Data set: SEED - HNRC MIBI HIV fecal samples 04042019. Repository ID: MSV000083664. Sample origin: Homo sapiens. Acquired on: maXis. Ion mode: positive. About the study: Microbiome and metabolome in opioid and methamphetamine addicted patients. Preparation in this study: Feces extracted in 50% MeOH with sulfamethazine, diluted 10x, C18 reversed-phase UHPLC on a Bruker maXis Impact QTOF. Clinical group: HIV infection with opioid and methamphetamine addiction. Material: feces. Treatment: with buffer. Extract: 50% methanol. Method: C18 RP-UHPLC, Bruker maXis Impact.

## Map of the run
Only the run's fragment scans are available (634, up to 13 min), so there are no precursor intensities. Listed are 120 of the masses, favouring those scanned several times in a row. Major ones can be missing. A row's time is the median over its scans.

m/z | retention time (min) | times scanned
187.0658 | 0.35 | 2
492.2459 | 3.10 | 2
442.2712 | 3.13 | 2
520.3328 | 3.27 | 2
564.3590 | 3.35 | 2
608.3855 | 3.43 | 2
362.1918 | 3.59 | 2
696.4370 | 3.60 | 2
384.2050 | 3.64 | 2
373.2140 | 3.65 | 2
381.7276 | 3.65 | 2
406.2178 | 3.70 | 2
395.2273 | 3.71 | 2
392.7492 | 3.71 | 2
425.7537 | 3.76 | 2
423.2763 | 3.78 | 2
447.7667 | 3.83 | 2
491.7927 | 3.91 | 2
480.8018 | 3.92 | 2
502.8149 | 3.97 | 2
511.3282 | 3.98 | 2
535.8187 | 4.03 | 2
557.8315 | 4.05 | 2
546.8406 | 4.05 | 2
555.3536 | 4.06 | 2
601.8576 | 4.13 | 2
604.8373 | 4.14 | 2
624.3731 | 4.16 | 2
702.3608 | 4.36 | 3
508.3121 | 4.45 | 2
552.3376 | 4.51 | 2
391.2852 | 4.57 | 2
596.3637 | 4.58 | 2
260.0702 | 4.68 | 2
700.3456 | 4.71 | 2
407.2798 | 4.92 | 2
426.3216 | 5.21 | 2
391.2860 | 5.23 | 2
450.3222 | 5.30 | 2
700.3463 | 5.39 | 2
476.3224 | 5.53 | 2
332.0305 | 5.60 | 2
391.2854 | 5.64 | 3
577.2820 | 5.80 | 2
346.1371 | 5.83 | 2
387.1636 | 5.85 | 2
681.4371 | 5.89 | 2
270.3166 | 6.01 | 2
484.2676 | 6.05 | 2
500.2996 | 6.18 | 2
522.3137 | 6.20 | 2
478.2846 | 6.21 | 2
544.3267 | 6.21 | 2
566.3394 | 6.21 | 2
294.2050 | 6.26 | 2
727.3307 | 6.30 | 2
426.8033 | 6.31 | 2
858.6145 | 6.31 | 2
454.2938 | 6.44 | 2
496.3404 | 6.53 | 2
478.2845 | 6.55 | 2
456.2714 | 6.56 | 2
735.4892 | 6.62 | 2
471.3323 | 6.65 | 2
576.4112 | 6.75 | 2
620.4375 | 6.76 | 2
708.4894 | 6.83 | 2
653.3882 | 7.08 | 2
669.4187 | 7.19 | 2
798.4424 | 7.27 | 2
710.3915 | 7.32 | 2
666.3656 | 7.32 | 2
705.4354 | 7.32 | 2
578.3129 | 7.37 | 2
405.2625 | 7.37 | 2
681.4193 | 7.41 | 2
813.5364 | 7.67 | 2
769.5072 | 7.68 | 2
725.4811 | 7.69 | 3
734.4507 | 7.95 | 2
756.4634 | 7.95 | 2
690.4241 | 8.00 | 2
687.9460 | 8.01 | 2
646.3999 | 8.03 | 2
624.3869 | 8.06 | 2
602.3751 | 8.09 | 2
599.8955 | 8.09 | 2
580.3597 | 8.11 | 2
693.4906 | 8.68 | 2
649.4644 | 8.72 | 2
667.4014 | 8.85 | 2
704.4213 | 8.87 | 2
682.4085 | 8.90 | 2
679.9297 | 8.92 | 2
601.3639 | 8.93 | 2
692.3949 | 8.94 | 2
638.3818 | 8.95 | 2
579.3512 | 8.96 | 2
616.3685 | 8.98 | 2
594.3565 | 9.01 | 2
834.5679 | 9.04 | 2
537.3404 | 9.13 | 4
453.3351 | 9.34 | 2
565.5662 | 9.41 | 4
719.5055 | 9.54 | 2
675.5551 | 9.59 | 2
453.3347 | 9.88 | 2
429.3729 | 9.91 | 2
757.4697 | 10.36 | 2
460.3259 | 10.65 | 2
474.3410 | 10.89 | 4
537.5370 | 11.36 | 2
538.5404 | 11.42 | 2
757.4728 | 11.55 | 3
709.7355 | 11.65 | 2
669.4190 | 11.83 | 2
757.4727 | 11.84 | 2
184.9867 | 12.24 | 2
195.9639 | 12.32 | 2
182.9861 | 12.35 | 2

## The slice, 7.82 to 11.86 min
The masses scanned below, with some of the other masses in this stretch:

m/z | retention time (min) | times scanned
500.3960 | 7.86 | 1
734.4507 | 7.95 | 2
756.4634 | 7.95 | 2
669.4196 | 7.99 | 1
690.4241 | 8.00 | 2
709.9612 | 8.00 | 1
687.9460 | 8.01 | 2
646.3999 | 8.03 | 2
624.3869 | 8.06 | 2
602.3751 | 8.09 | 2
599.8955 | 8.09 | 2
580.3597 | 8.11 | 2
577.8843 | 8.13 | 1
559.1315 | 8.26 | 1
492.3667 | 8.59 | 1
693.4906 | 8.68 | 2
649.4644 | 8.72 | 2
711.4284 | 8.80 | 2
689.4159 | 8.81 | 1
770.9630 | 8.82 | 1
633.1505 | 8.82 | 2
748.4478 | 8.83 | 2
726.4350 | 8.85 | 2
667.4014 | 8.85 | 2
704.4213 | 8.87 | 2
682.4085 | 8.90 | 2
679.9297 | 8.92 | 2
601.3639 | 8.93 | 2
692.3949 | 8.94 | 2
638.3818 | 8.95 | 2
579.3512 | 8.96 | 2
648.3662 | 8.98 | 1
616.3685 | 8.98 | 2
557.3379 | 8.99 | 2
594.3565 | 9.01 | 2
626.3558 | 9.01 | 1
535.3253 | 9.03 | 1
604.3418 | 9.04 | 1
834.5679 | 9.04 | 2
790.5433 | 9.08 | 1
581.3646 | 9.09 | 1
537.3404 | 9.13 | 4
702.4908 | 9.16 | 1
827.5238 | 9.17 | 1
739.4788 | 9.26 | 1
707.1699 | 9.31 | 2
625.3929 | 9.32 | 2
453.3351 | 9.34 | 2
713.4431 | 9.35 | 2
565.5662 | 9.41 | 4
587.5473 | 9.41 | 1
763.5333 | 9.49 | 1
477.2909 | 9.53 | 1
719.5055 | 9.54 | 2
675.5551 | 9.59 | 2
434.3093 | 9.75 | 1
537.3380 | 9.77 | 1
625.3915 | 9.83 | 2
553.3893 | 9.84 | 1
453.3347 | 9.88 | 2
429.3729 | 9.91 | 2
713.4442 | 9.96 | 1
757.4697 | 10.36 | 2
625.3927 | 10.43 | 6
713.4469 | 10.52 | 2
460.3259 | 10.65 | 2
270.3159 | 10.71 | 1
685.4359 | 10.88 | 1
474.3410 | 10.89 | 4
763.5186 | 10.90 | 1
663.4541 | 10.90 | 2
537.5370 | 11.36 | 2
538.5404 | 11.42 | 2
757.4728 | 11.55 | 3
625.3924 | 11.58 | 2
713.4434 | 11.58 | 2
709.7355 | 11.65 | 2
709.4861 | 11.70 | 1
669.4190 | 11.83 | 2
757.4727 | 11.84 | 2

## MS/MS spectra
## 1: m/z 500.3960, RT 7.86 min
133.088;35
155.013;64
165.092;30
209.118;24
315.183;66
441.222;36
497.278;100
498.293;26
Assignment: Composition C28H54NO6+; not identified further. This scan alone may not settle the call.

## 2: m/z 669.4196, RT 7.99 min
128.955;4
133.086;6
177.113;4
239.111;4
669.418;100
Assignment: Best ion formula, uncertain: C34H62NaO11+.
Peak assignments: 177.113: C8H17O4+ | 669.418: C34H62NaO11+ (precursor)
Chance of each structure for C34H62O11 [M+Na]+: Oxtoxynol-10, CC(C)(C)CC(C)(C)c1ccc(OCCOCCOCCOCCOCCOCCOCCOCCOCCOCCO)cc1, p=43% | not listed, p=57%

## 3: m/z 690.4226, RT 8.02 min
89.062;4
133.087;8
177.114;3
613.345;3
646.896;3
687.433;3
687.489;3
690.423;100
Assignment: Best ion formula, uncertain: C38H60NO10+.
Peak assignments: 613.345: C35H49O9+ | 690.423: C38H60NO10+ (precursor)

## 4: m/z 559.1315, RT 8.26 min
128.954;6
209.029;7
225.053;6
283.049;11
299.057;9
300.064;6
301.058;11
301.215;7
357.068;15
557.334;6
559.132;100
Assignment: Reads as siloxane background ion. This scan alone may not settle the call.

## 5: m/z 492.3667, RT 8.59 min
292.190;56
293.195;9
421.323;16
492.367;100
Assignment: Likely formula C27H51NO5 ([M+Na]+, ion C27H51NNaO5+).
Peak assignments: 292.190: C15H27NNaO3+ | 492.367: C27H51NNaO5+ (precursor)

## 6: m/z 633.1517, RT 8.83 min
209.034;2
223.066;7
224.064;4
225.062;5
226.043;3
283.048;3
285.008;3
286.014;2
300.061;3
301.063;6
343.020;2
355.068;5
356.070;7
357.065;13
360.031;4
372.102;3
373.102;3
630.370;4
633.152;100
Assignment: Reads as siloxane background ion. This scan alone may not settle the call.

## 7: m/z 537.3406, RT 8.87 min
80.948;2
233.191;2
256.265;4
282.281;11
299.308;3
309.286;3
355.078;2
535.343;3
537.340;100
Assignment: Composition C28H50NaO8+; not identified further. Another ion of the same compound would help confirm this.

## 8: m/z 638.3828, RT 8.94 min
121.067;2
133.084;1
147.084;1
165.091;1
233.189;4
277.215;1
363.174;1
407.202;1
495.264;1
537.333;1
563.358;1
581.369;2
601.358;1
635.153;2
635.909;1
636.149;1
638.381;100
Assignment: Losses from the precursor: C2H5NO2 to 563.358. Small ions: 121.067 C8H9O+. No formula scored well. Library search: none.

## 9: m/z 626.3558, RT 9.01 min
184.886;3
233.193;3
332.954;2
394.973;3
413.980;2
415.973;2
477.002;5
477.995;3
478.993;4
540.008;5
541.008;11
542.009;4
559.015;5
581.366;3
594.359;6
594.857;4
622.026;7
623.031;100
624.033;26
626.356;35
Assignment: Composition C32H52NO11+; not identified further. Much of the strong signal is not assigned to this ion.

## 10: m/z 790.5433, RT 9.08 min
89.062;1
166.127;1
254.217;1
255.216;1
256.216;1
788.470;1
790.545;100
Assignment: Best ion formula, uncertain: C45H77NO8P+. This scan alone may not settle the call.

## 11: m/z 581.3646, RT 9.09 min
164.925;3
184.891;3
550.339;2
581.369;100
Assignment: Best ion formula, uncertain: C40H45N4+. This scan alone may not settle the call.

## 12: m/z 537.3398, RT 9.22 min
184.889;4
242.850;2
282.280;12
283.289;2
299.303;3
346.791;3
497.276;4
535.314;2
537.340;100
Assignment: Best ion formula, uncertain: C28H50NaO8+. Another ion of the same compound would help confirm this.

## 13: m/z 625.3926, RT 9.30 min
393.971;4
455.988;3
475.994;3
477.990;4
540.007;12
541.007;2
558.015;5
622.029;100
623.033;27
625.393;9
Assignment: Composition C32H58NaO10+; not identified further. Another ion of the same compound would help confirm this. Much of the strong signal is not assigned to this ion.

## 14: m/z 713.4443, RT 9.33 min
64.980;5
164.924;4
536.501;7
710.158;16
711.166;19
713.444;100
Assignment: Composition C36H66NaO12+; not identified further. Another ion of the same compound would help confirm this.

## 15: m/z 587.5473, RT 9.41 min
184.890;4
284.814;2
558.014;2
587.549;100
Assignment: Composition C36H72N2NaO2+; not identified further. Another ion of the same compound would help confirm this.

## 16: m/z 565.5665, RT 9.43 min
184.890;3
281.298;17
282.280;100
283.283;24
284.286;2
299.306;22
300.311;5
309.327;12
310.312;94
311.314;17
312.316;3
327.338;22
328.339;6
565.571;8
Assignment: [M+H]+ of C36H72N2O2; probably N-[2-(hexadecanoylamino)ethyl]octadecanamide, CCCCCCCCCCCCCCCCCC(=O)NCCNC(=O)CCCCCCCCCCCCCCC or a near isomer.
Peak assignments: 281.298: C18H37N2+ | 282.280: C18H36NO+ | 299.306: C18H39N2O+ | 309.327: C20H41N2+ | 310.312: C20H40NO+ | 327.338: C20H43N2O+ | 565.571: C36H73N2O2+ (precursor)

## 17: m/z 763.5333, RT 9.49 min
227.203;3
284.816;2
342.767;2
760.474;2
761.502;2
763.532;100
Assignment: Composition C42H76NaO10+; not identified further. Another ion of the same compound would help confirm this.

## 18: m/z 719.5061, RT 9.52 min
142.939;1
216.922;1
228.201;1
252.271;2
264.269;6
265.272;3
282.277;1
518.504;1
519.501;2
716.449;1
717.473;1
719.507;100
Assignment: Composition C40H72NaO9+; not identified further. Another ion of the same compound would help confirm this.

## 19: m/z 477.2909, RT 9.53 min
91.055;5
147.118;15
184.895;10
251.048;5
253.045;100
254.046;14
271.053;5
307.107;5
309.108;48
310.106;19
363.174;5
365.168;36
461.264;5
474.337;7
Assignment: Small ions: 147.118 C11H15+, 91.055 C7H7+. No formula scored well. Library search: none.

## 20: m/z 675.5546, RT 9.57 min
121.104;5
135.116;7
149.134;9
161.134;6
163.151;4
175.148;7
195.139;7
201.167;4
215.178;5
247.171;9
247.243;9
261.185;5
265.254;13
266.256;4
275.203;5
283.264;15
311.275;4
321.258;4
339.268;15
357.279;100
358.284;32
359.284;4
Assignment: Likely formula C42H74O6 ([M+H]+, ion C42H75O6+). Likely class: Steroids and steroid derivatives.
Peak assignments: 149.134: C11H17+ | 161.134: C12H17+ | 163.151: C12H19+ | 175.148: C13H19+ | 195.139: C12H19O2+ | 247.171: C16H23O2+ | 247.243: C18H31+ | 261.185: C17H25O2+ | 265.254: C18H33O+ | 275.203: C18H27O2+ | 283.264: C18H35O2+ | 311.275: C23H35+ | 321.258: C24H33+ | 339.268: C24H35O+ | 357.279: C24H37O2+
Chance of each structure for C42H74O6 [M+H]+: CCCCCCC(O)CCCCCCCCCCC(=O)OC1CCC2(C)C(CCC3C2CC(O)C2(C)C(C(C)CCC(=O)O)CCC32)C1 (in silico), p=8% | CCCCCCC(O)CCCCCCCCCCC(=O)OC1CCC2(C)C(C1)CC(O)C1C2CCC2(C)C(C(C)CCC(=O)O)CCC12 (in silico), p=6% | not listed, p=86%

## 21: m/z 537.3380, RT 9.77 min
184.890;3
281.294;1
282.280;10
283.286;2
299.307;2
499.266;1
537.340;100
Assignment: Best ion formula, uncertain: C28H50NaO8+. Another ion of the same compound would help confirm this.

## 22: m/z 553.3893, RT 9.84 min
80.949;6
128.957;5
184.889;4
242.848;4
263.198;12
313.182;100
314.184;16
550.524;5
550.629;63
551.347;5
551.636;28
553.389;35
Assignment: Best ion formula, uncertain: C30H58NaO5S+.
Peak assignments: 263.198: C15H28NaO2+ | 313.182: C15H30NaO3S+ | 553.389: C30H58NaO5S+ (precursor)
Chance of each structure for C30H58O5S [M+Na]+: Didodecyl 3,3'-sulphinylbispropionate, CCCCCCCCCCCCOC(=O)CC[S+]([O-])CCC(=O)OCCCCCCCCCCCC, p=42% | not listed, p=58%

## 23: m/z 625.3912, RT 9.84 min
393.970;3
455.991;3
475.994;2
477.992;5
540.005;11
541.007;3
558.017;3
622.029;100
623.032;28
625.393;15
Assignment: Composition C32H58NaO10+; not identified further. Another ion of the same compound would help confirm this. Much of the strong signal is not assigned to this ion.

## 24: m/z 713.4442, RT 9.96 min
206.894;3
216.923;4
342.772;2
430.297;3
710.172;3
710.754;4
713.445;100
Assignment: Composition C36H66NaO12+; not identified further. Another ion of the same compound would help confirm this.

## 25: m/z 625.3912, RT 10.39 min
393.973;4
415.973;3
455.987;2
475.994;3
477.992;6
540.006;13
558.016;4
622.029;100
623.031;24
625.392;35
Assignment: Composition C32H58NaO10+; not identified further. Another ion of the same compound would help confirm this. Much of the strong signal is not assigned to this ion.

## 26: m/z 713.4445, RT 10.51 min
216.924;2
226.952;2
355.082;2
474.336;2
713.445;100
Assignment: Likely formula C36H66O12 ([M+Na]+, ion C36H66NaO12+). Another ion of the same compound would help confirm this.

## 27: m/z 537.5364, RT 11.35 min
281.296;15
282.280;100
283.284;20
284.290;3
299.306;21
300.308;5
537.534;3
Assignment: Tentatively N-[2-(hexadecanoylamino)ethyl]hexadecanamide, CCCCCCCCCCCCCCCC(=O)NCCNC(=O)CCCCCCCCCCCCCCC or a related isomer (C34H68N2O2, [M+H]+).
Peak assignments: 281.296: C18H37N2+ | 282.280: C18H36NO+ | 299.306: C18H39N2O+ | 537.534: C34H69N2O2+ (precursor)

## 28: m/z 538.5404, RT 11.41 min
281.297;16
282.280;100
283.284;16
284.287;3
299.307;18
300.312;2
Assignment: Tentatively N-[2-(hexadecanoylamino)ethyl]hexadecanamide, CCCCCCCCCCCCCCCC(=O)NCCNC(=O)CCCCCCCCCCCCCCC or a related isomer (C34H68N2O2, [M+H]+). Likely class: Fatty Acyls. What was isolated is the M+1 isotope of that ion.

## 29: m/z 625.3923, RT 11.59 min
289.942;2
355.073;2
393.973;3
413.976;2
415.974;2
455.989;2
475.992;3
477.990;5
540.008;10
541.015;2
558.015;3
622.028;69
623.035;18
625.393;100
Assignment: Composition C32H58NaO10+; not identified further. Another ion of the same compound would help confirm this.

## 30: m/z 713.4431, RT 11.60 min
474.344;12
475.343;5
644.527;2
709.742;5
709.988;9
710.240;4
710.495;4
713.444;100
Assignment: Best ion formula, uncertain: C36H66NaO12+. Another ion of the same compound would help confirm this.

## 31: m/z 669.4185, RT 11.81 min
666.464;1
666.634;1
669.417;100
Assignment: Best ion formula, uncertain: C34H62NaO11+. Another ion of the same compound would help confirm this.

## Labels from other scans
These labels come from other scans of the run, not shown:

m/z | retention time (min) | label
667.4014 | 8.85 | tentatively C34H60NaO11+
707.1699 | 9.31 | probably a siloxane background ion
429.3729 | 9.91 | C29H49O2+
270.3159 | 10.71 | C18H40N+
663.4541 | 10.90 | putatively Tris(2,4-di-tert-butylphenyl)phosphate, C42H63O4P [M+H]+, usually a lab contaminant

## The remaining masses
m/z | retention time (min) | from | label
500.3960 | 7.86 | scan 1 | probably C28H54NO6+
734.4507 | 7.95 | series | probably a PEG-type polymer or detergent, one of a series with steps of C2H4O
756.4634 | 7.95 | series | probably a PEG-type polymer or detergent, one of a series with steps of C2H4O
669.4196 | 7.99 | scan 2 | tentatively C34H62NaO11+
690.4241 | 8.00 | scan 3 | tentatively C38H60NO10+, in a PEG-type series, so probably a contaminant
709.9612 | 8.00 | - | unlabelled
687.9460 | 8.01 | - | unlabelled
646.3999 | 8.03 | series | probably a PEG-type polymer or detergent, one of a series with steps of C2H4O
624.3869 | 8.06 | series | probably a PEG-type polymer or detergent, one of a series with steps of C2H4O
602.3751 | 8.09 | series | probably a PEG-type polymer or detergent, one of a series with steps of C2H4O
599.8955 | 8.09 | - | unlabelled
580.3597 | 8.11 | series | probably a PEG-type polymer or detergent, one of a series with steps of C2H4O
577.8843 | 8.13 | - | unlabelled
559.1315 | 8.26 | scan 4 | probably a siloxane background ion
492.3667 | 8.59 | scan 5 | probably C27H51NO5 [M+Na]+
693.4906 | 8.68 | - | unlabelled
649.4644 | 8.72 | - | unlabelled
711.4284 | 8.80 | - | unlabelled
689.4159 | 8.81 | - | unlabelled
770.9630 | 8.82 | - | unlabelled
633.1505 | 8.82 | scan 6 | probably a siloxane background ion
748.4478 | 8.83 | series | probably a PEG-type polymer or detergent, one of a series with steps of C2H4O
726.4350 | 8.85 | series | probably a PEG-type polymer or detergent, one of a series with steps of C2H4O
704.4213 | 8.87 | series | probably a PEG-type polymer or detergent, one of a series with steps of C2H4O
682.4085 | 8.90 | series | probably a PEG-type polymer or detergent, one of a series with steps of C2H4O
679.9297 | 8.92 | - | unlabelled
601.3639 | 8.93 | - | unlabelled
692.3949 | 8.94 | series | probably a PEG-type polymer or detergent, one of a series with steps of C2H4O
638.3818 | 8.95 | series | probably a PEG-type polymer or detergent, one of a series with steps of C2H4O
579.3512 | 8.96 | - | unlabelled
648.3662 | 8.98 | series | probably a PEG-type polymer or detergent, one of a series with steps of C2H4O
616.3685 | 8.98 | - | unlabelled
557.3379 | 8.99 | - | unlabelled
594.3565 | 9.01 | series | probably a PEG-type polymer or detergent, one of a series with steps of C2H4O
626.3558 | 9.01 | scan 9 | probably C32H52NO11+ (the spectrum may be mixed), in a PEG-type series, so probably a contaminant
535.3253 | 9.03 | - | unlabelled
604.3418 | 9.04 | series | probably a PEG-type polymer or detergent, one of a series with steps of C2H4O
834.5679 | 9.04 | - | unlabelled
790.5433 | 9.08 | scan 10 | tentatively C45H77NO8P+
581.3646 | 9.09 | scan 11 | tentatively C40H45N4+
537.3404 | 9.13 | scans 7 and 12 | probably C28H50NaO8+
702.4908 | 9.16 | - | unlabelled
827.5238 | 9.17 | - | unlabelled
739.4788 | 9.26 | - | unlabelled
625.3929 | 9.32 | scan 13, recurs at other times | probably C32H58NaO10+ (the spectrum may be mixed) (perhaps background, or a peak's tail)
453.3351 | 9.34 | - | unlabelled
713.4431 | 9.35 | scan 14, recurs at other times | probably C36H66NaO12+ (perhaps background, or a peak's tail)
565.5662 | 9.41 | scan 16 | likely N-[2-(hexadecanoylamino)ethyl]octadecanamide or an isomer, C36H72N2O2 [M+H]+, usually a lab contaminant
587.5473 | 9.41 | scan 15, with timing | probably [M+Na]+ of the molecule that gives 565.5662 (likely N-[2-(hexadecanoylamino)ethyl]octadecanamide or an isomer), usually a lab contaminant
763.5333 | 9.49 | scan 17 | probably C42H76NaO10+
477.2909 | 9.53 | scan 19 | unlabelled
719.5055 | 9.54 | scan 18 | probably C40H72NaO9+
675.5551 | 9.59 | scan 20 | probably C42H74O6 [M+H]+
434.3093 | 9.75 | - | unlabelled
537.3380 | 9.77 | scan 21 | tentatively C28H50NaO8+
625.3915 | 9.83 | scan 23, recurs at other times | probably C32H58NaO10+ (the spectrum may be mixed) (perhaps background, or a peak's tail)
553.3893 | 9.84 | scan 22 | tentatively C30H58NaO5S+
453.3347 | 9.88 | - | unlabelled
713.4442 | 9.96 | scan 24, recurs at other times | probably C36H66NaO12+ (perhaps background, or a peak's tail)
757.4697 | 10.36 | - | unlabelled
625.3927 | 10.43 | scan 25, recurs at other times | probably C32H58NaO10+ (the spectrum may be mixed) (perhaps background, or a peak's tail)
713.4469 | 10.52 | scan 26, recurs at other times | probably C36H66O12 [M+Na]+ (perhaps background, or a peak's tail)
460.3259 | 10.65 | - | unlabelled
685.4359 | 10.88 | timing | probably [M+Na]+ of the molecule that gives 663.4541 (putatively Tris(2,4-di-tert-butylphenyl)phosphate), usually a lab contaminant
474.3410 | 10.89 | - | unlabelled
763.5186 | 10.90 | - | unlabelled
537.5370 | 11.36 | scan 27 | tentatively N-[2-(hexadecanoylamino)ethyl]hexadecanamide or an isomer, C34H68N2O2 [M+H]+, usually a lab contaminant
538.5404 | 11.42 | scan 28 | perhaps an isotope peak of C34H69N2O2+
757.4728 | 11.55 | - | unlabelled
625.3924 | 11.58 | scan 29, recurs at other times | probably C32H58NaO10+ (perhaps background, or a peak's tail)
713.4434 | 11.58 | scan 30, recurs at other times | tentatively C36H66NaO12+ (perhaps background, or a peak's tail)
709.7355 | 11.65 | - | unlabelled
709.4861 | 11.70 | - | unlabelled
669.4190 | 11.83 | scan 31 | tentatively C34H62NaO11+
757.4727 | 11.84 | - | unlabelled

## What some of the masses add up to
- At 9.41 min, 2 masses probably come from one molecule, likely N-[2-(hexadecanoylamino)ethyl]octadecanamide or an isomer (C36H72N2O2), usually a lab contaminant: 565.5662 [M+H]+ and 587.5473 [M+Na]+.
- At 10.90 min, 2 masses probably come from one molecule, putatively Tris(2,4-di-tert-butylphenyl)phosphate (C42H63O4P), usually a lab contaminant: 663.4541 [M+H]+ and 685.4359 [M+Na]+.